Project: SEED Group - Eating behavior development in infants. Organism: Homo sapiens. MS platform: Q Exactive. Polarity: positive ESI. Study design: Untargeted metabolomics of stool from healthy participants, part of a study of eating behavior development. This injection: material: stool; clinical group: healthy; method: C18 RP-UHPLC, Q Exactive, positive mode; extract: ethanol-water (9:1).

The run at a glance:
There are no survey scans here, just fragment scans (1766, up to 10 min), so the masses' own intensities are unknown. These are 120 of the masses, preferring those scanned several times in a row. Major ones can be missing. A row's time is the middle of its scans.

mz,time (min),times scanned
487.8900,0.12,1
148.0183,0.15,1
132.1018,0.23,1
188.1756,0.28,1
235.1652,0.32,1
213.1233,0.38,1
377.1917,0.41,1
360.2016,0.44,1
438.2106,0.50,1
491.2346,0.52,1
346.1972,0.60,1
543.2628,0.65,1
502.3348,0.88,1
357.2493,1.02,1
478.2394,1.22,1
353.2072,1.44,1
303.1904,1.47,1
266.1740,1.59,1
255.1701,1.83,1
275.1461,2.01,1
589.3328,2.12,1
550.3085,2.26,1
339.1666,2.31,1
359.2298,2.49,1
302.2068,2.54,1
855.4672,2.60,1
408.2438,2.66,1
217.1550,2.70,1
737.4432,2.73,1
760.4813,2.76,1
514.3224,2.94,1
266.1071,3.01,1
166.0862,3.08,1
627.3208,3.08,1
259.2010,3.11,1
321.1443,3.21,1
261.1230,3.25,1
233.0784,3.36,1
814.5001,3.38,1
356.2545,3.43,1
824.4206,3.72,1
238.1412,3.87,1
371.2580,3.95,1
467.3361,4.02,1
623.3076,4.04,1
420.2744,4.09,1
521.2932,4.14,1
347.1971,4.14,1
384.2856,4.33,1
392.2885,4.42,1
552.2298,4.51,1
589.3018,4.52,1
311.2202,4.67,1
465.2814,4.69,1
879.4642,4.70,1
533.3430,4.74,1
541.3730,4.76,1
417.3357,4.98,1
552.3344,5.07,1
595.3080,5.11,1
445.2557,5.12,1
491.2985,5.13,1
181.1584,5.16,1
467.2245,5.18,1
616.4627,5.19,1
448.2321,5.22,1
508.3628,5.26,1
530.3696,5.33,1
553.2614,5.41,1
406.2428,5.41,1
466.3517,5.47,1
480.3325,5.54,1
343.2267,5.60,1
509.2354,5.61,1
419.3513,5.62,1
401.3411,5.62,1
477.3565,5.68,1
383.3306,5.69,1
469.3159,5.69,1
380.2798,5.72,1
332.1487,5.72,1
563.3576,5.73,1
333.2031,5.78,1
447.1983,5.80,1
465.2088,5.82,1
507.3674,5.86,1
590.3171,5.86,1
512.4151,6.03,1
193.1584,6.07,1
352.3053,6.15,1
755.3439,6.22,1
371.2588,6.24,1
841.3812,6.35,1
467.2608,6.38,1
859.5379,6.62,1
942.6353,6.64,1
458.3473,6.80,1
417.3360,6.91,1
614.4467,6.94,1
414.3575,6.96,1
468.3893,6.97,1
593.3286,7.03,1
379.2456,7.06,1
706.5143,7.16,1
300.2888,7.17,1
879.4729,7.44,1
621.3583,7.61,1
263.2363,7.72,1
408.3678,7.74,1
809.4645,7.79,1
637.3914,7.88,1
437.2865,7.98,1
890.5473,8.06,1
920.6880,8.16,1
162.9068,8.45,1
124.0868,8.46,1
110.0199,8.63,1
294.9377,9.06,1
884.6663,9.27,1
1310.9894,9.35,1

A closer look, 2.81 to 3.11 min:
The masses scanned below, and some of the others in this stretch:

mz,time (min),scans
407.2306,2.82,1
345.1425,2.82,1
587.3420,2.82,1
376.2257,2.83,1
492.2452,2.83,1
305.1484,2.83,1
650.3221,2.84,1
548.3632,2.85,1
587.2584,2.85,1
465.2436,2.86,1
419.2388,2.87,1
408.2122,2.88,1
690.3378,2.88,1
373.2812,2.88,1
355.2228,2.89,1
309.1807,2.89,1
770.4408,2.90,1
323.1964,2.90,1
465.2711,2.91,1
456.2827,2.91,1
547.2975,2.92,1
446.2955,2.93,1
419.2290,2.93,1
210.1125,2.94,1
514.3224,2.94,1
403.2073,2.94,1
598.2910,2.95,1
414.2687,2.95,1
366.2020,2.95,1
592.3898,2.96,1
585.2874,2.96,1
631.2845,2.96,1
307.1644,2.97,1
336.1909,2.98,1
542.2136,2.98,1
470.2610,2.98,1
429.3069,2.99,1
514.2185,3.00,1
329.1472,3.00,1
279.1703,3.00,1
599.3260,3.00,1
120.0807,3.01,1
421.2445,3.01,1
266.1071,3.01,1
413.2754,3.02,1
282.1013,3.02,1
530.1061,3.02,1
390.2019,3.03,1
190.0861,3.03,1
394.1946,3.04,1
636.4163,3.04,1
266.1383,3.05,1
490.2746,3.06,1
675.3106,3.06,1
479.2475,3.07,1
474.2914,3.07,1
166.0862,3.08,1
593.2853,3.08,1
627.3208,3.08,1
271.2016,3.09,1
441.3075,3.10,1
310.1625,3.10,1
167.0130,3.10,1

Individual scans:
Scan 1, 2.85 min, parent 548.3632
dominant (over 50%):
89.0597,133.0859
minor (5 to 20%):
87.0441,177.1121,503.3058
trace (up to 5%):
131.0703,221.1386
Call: Fragment formulas: 503.3058 C22H47O12+, 177.1121 C8H17O4+, 133.0859 C6H13O3+, 89.0597 C4H9O2+, 87.0441 C4H7O2+. Likely formula C24H50O12 ([M+NH4]+, ion C24H54NO12+). Estimated probability 0.94. Likely class: Organooxygen compounds.
Possible structures for C24H50O12 [M+NH4]+ (probability):
  CCOCCOCCOCCOCCOCCOCCOCCOCCOCCOCCOCCO (in silico) (0.13)
  not listed (0.87)

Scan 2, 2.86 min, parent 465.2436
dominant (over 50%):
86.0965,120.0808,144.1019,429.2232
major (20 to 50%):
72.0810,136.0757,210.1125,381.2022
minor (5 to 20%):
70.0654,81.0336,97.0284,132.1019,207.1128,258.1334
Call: Mass differences fit 2 H2O to 429.2232. Ranked ion formulas (unconfirmed): C20H37N2O10+ 0.51. Assuming C20H37N2O10+: assigned ions: 429.2232 C20H33N2O8+, 144.1019 C7H14NO2+, 120.0808 C8H10N+, 86.0965 C5H12N+.

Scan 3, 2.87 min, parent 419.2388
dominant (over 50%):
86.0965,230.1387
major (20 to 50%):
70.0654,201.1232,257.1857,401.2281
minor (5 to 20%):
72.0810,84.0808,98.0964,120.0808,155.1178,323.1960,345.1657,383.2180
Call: Mass differences fit H2O to 401.2281, 2 H2O to 383.2180, C6H10O5 to 257.1857. Ranked ion formulas (unconfirmed): C19H35N2O8+ 0.83. The first would be C19H34N2O8 as [M+H]+. Assuming C19H35N2O8+: fragments: 230.1387 C11H20NO4+, 86.0965 C5H12N+.

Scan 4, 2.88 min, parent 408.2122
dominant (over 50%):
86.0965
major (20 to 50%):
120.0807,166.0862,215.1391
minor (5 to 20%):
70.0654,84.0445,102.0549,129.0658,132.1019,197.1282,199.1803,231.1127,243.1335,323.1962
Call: Fragments: 215.1391 C10H19N2O3+, 120.0807 C8H10N+, 86.0965 C5H12N+. Tentatively Ile-Glu-Phe, CCC(C)C(N)C(=O)NC(CCC(=O)O)C(=O)NC(Cc1ccccc1)C(=O)O or a related isomer (C20H29N3O6, [M+H]+). Estimated probability 0.52.
Possible structures for C20H29N3O6 [M+H]+ (probability):
  Ile-Glu-Phe, CCC(C)C(N)C(=O)NC(CCC(=O)O)C(=O)NC(Cc1ccccc1)C(=O)O (0.34)
  Leu-Glu-Phe, CC(C)CC(N)C(=O)NC(CCC(=O)O)C(=O)NC(Cc1ccccc1)C(=O)O (0.09)
  Glu-Ile-Phe, CCC(C)C(NC(=O)C(N)CCC(=O)O)C(=O)NC(Cc1ccccc1)C(=O)O (0.04)
  not listed (0.53)

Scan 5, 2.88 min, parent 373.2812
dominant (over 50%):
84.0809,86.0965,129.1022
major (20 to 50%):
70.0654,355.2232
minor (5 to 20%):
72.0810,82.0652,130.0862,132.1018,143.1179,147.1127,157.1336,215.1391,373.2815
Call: Assigned product ions: 129.1022 C6H13N2O+, 86.0965 C5H12N+, 84.0809 C5H10N+. Tentatively Leu-Lys-Leu, CC(C)CC(N)C(=O)NC(CCCCN)C(=O)NC(CC(C)C)C(=O)O or a related isomer (C18H36N4O4, [M+H]+). Estimated probability 0.51.

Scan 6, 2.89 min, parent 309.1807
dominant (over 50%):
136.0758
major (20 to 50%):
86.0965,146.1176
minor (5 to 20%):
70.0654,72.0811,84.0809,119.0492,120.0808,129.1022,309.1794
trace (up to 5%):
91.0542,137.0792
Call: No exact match. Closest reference: tyrosyl-proline, NC(Cc1ccc(O)cc1)C(=O)N1CCCC1C(=O)O ([M+H]+ 279.1339), shifted by +30.0470 (+C2H6). Likely C16H24N2O4, observed as [M+H]+. The scaffold is a hypothesis.

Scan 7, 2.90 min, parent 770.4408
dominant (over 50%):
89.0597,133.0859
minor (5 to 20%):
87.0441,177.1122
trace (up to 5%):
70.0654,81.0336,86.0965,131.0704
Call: Low-mass fragments fit 133.0859 C6H13O3+, 89.0597 C4H9O2+, 87.0441 C4H7O2+. Often a marker: 133.0859 (polyethylene glycol unit), 89.0597 (polyethylene glycol unit); isomers are possible.

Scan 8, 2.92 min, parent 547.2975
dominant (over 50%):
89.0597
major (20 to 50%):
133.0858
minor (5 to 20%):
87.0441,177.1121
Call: Low-mass fragments fit 89.0597 C4H9O2+, 87.0441 C4H7O2+. Often a marker: 89.0597 (polyethylene glycol unit); isomers are possible. Ranked ion formulas (unconfirmed): C23H47O14+ 0.14; C24H43N4O10+ 0.12.

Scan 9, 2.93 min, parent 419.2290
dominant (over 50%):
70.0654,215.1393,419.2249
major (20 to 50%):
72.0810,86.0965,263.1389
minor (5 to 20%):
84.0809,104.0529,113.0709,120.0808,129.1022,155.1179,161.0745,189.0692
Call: Low-mass fragments fit 120.0808 C8H10N+, 113.0709 C5H9N2O+, 86.0965 C5H12N+, 72.0810 C4H10N+, 70.0654 C4H8N+. Often a marker: 120.0808 (phenylalanine immonium), 86.0965 (leucine or isoleucine immonium), 70.0654 (proline immonium); isomers are possible. Ranked ion formulas (unconfirmed): C21H31N4O5+ 0.20.

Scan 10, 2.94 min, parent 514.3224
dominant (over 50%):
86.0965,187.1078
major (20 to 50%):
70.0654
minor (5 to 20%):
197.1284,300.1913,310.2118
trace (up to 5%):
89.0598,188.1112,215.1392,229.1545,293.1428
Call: Fragments: 187.1078 C8H15N2O3+, 86.0965 C5H12N+, 70.0654 C4H8N+. Best ion formula, uncertain: C24H44N5O7+. Estimated probability 0.67.

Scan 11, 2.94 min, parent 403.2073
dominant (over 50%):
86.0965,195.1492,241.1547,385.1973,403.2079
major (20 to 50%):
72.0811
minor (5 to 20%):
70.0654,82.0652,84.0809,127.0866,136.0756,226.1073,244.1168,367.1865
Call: Mass differences fit H2O to 385.1973, 2 H2O to 367.1865, C6H10O5 to 241.1547. Best ion formula, uncertain: C18H31N2O8+. Estimated probability 0.74.

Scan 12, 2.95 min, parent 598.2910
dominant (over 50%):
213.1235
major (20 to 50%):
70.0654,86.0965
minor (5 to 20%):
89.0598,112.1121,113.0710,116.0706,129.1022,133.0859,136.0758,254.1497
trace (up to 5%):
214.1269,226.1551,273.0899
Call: Low-mass fragments fit 116.0706 C5H10NO2+, 112.1121 C7H14N+, 89.0598 C4H9O2+, 86.0965 C5H12N+, 70.0654 C4H8N+. Often a marker: 86.0965 (leucine or isoleucine immonium), 70.0654 (proline immonium); isomers are possible.

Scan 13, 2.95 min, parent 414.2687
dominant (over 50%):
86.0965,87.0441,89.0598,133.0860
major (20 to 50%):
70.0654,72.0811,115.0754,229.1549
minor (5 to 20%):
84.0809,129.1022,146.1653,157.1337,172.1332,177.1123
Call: Assigned ions: 133.0860 C6H13O3+, 115.0754 C6H11O2+, 89.0598 C4H9O2+, 87.0441 C4H7O2+. Best ion formula, uncertain: C18H40NO9+. Estimated probability 0.71.

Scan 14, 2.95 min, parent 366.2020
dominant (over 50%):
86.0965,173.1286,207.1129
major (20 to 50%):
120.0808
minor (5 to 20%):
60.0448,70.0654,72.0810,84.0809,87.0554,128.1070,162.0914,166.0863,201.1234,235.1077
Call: Fragment formulas: 207.1129 C11H15N2O2+, 201.1234 C9H17N2O3+, 173.1286 C8H17N2O2+, 120.0808 C8H10N+, 87.0554 C3H7N2O+, 86.0965 C5H12N+. Tentatively Ser-Leu-Phe, CC(C)CC(NC(=O)C(N)CO)C(=O)NC(Cc1ccccc1)C(=O)O or a related isomer (C18H27N3O5, [M+H]+). Estimated probability 0.52. Likely class: Polypeptides.
Possible structures for C18H27N3O5 [M+H]+ (probability):
  Ser-Leu-Phe, CC(C)CC(NC(=O)C(N)CO)C(=O)NC(Cc1ccccc1)C(=O)O (0.26)
  Ser-Ile-Phe, CCC(C)C(NC(=O)C(N)CO)C(=O)NC(Cc1ccccc1)C(=O)O (0.07)
  not listed (0.67)

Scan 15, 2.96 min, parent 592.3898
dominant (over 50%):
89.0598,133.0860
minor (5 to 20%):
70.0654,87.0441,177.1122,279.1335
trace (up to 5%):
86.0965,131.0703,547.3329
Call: Fragments: 177.1122 C8H17O4+, 133.0860 C6H13O3+, 89.0598 C4H9O2+, 87.0441 C4H7O2+. Likely formula C26H54O13 ([M+NH4]+, ion C26H58NO13+). Estimated probability 0.76. Likely class: Organooxygen compounds.
Possible structures for C26H54O13 [M+NH4]+ (probability):
  CCOCCOCCOCCOCCOCCOCCOCCOCCOCCOCCOCCOCCO (0.43)
  OCCOCCOCCOCCOCCOCCCCOCCOCCOCCOCCOCCOCCO (0.05)
  not listed (0.52)

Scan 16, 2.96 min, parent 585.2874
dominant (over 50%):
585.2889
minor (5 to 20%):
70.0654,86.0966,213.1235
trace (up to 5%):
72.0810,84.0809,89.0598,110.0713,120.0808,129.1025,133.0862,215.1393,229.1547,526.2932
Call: Low-mass fragments fit 89.0598 C4H9O2+, 86.0966 C5H12N+, 84.0809 C5H10N+, 72.0810 C4H10N+, 70.0654 C4H8N+. Often a marker: 89.0598 (polyethylene glycol unit), 86.0966 (leucine or isoleucine immonium), 84.0809 (lysine or pipecolate immonium); isomers are possible.

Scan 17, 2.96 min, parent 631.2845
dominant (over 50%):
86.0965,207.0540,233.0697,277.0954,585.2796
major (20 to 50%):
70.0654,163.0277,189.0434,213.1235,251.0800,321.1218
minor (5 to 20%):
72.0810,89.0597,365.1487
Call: Mass differences fit CH2O2 to 585.2796. Low-mass fragments fit 89.0597 C4H9O2+, 86.0965 C5H12N+, 72.0810 C4H10N+, 70.0654 C4H8N+. Often a marker: 89.0597 (polyethylene glycol unit), 86.0965 (leucine or isoleucine immonium), 70.0654 (proline immonium); isomers are possible.

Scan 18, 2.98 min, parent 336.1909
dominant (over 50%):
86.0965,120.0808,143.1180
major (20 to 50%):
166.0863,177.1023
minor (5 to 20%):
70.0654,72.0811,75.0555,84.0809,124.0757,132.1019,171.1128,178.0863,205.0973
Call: Fragment formulas: 143.1180 C7H15N2O+, 120.0808 C8H10N+. Tentatively Gly-Leu-Phe, CC(C)CC(NC(=O)CN)C(=O)NC(Cc1ccccc1)C(=O)O or a related isomer (C17H25N3O4, [M+H]+). Estimated probability 0.52.
Possible structures for C17H25N3O4 [M+H]+ (probability):
  Gly-Leu-Phe, CC(C)CC(NC(=O)CN)C(=O)NC(Cc1ccccc1)C(=O)O (0.29)
  Gly-Phe-Leu, CC(C)CC(NC(=O)C(Cc1ccccc1)NC(=O)CN)C(=O)O (0.05)
  Gly-Phe-Ile, CCC(C)C(NC(=O)C(Cc1ccccc1)NC(=O)CN)C(=O)O (0.05)
  Gly-Ile-Phe, CCC(C)C(NC(=O)CN)C(=O)NC(Cc1ccccc1)C(=O)O (0.05)
  not listed (0.56)

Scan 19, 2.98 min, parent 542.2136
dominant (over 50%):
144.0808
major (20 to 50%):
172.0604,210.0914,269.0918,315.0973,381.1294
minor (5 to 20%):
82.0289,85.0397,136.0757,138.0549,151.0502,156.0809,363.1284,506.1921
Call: Mass differences fit 2 H2O to 506.1921. Fragments: 381.1294 C17H21N2O8+, 315.0973 C16H15N2O5+, 269.0918 C15H13N2O3+, 144.0808 C10H10N+. Best ion formula, uncertain: C27H32N3O9+. Estimated probability 0.66.

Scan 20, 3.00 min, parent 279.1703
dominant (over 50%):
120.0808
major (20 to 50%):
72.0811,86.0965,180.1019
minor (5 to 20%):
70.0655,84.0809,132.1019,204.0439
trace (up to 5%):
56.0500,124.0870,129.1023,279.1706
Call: Likely formula C15H22N2O3 ([M+H]+, ion C15H23N2O3+). Estimated probability 0.85. Likely class: Carboxylic acids and derivatives.

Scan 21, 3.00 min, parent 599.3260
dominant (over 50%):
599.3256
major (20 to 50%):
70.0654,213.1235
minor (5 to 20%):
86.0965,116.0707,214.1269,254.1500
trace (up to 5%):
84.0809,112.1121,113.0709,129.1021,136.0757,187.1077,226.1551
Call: Low-mass fragments fit 136.0757 C8H10NO+, 116.0707 C5H10NO2+, 112.1121 C7H14N+, 86.0965 C5H12N+, 70.0654 C4H8N+. Often a marker: 86.0965 (leucine or isoleucine immonium), 70.0654 (proline immonium); isomers are possible.

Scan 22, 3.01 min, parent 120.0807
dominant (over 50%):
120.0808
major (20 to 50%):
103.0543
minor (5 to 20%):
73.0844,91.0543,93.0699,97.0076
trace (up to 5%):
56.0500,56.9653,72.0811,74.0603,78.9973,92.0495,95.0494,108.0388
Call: Mass differences fit NH3 to 103.0543, HCN to 93.0699. Ion formula C8H10N+; adduct and structure open. This scan alone may not settle the call. Estimated probability 0.98.

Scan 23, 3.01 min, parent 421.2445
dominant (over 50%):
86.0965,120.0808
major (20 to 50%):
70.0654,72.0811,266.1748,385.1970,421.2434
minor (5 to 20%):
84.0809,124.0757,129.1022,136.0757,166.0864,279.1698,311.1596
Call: Best ion formula, uncertain: C21H33N4O5+. Another ion of the same compound would help confirm this. Estimated probability 0.82.

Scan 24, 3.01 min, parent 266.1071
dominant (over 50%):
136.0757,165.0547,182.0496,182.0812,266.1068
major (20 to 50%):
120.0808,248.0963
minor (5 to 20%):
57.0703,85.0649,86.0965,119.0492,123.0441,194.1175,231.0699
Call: Mass differences fit H2O to 248.0963. [M+H]+ of C11H15N5OS; best candidate, uncertain: CSc1nc(NCC=C(C)CO)c2[nH]cnc2n1. Estimated probability 0.67. Likely class: Imidazopyrimidines. This scan alone may not settle the call.
Possible structures for C11H15N5OS [M+H]+ (probability):
  CSc1nc(NCC=C(C)CO)c2[nH]cnc2n1 (0.67)
  not listed (0.33)

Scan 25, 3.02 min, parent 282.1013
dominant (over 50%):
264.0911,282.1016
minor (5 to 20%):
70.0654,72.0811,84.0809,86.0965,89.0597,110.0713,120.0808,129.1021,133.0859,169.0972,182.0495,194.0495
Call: Mass differences fit H2O to 264.0911. Peaks explained: 264.0911 C11H14N5OS+, 120.0808 C8H10N+, 86.0965 C5H12N+. Best ion formula, uncertain: C11H16N5O2S+. Estimated probability 0.51.

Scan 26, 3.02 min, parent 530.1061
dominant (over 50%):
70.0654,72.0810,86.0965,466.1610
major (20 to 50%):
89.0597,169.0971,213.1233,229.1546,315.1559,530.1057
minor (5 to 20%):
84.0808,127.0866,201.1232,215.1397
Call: Low-mass fragments fit 89.0597 C4H9O2+, 86.0965 C5H12N+, 84.0808 C5H10N+, 72.0810 C4H10N+, 70.0654 C4H8N+. Often a marker: 89.0597 (polyethylene glycol unit), 86.0965 (leucine or isoleucine immonium), 70.0654 (proline immonium); isomers are possible.

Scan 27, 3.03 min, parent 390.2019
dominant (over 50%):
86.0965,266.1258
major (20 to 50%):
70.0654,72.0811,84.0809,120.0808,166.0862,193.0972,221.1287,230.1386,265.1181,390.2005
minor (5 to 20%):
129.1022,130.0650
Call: Fragment formulas: 120.0808 C8H10N+, 86.0965 C5H12N+. Best ion formula, uncertain: C20H28N3O5+. Estimated probability 0.70.

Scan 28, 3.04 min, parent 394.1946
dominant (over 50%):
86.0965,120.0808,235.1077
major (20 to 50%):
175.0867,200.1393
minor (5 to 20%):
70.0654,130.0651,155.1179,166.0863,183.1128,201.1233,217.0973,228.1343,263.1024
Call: Peaks explained: 235.1077 C12H15N2O3+, 200.1393 C9H18N3O2+, 183.1128 C9H15N2O2+, 175.0867 C10H11N2O+, 120.0808 C8H10N+, 86.0965 C5H12N+. Likely formula C19H27N3O6 ([M+H]+, ion C19H28N3O6+). Estimated probability 0.95. Likely class: Polypeptides.

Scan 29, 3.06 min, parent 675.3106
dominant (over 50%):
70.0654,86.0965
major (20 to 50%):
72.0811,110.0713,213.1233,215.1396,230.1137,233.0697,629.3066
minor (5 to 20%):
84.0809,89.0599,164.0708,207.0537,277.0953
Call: Mass differences fit CH2O2 to 629.3066. Low-mass fragments fit 110.0713 C5H8N3+, 86.0965 C5H12N+, 84.0809 C5H10N+, 72.0811 C4H10N+, 70.0654 C4H8N+. Often a marker: 110.0713 (histidine immonium), 86.0965 (leucine or isoleucine immonium), 84.0809 (lysine or pipecolate immonium); isomers are possible. Ranked ion formulas (unconfirmed): C34H47N2O12+ 0.40.

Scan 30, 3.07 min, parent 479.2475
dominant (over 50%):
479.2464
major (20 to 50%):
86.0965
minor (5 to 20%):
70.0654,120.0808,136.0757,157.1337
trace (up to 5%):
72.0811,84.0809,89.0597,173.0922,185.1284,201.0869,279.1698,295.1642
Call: Low-mass fragments fit 157.1337 C8H17N2O+, 136.0757 C8H10NO+, 120.0808 C8H10N+, 86.0965 C5H12N+, 70.0654 C4H8N+. Often a marker: 136.0757 (tyrosine immonium), 120.0808 (phenylalanine immonium), 86.0965 (leucine or isoleucine immonium); isomers are possible.

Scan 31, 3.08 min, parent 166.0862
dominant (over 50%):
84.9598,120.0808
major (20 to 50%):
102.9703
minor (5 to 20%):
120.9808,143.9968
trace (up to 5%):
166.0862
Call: Mass differences fit CH2O2 to 120.0808. Ion formula C9H12NO2+; adduct and structure open. May be an in-source fragment. Some main peaks are unassigned, so the spectrum may be mixed.

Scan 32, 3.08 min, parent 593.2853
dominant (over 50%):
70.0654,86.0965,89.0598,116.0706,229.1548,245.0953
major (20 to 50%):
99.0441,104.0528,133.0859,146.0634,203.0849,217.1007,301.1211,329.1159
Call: Low-mass fragments fit 116.0706 C5H10NO2+, 99.0441 C5H7O2+, 89.0598 C4H9O2+, 86.0965 C5H12N+, 70.0654 C4H8N+. Often a marker: 89.0598 (polyethylene glycol unit), 86.0965 (leucine or isoleucine immonium), 70.0654 (proline immonium); isomers are possible.

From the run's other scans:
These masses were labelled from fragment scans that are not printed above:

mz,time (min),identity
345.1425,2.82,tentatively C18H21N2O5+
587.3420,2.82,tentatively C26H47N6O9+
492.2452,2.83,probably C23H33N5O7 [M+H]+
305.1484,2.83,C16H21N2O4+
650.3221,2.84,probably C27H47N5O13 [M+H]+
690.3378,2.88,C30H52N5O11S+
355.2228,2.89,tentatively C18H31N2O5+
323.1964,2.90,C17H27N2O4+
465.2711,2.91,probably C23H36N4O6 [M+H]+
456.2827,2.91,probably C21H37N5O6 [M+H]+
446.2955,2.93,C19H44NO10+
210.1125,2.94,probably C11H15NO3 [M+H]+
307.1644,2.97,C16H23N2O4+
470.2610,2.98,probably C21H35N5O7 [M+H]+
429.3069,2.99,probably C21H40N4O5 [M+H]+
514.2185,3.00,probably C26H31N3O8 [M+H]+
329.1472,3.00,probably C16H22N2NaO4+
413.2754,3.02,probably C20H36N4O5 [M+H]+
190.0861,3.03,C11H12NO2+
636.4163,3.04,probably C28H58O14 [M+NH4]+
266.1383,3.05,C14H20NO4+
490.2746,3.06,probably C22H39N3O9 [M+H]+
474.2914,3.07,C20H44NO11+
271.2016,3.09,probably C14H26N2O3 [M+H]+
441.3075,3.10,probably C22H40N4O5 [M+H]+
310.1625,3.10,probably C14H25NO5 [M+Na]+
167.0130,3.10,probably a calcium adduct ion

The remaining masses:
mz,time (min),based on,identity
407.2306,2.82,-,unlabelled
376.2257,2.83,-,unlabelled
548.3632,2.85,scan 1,probably C24H50O12 [M+NH4]+
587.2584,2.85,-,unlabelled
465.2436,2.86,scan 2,unlabelled
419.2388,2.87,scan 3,unlabelled
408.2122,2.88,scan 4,"tentatively Ile-Glu-Phe or an isomer, C20H29N3O6 [M+H]+"
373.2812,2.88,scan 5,"tentatively Leu-Lys-Leu or an isomer, C18H36N4O4 [M+H]+"
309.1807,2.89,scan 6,probably C16H24N2O4 [M+H]+
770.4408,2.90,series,"likely an ethoxylated polymer, in a series 44.026 Da apart in neutral mass"
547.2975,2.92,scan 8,unlabelled
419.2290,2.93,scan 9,unlabelled
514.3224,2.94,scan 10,tentatively C24H44N5O7+
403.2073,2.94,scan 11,tentatively C18H31N2O8+
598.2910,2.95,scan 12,unlabelled
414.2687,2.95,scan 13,tentatively C18H40NO9+
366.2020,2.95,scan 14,"tentatively Ser-Leu-Phe or an isomer, C18H27N3O5 [M+H]+"
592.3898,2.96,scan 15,probably C26H54O13 [M+NH4]+
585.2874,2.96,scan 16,unlabelled
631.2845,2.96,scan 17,unlabelled
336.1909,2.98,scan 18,"tentatively Gly-Leu-Phe or an isomer, C17H25N3O4 [M+H]+"
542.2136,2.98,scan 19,tentatively C27H32N3O9+
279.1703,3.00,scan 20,probably C15H22N2O3 [M+H]+
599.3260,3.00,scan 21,unlabelled
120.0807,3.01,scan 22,probably C8H10N+
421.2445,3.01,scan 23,tentatively C21H33N4O5+
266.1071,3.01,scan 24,"tentatively CSc1nc(NCC=C(C)CO)c2[nH]cnc2n1, C11H15N5OS [M+H]+"
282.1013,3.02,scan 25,tentatively C11H16N5O2S+
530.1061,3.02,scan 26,unlabelled
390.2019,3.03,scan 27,tentatively C20H28N3O5+
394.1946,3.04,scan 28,probably C19H27N3O6 [M+H]+
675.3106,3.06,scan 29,unlabelled
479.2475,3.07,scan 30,unlabelled
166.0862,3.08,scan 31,probably C9H12NO2+ (the spectrum may be mixed)
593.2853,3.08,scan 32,unlabelled
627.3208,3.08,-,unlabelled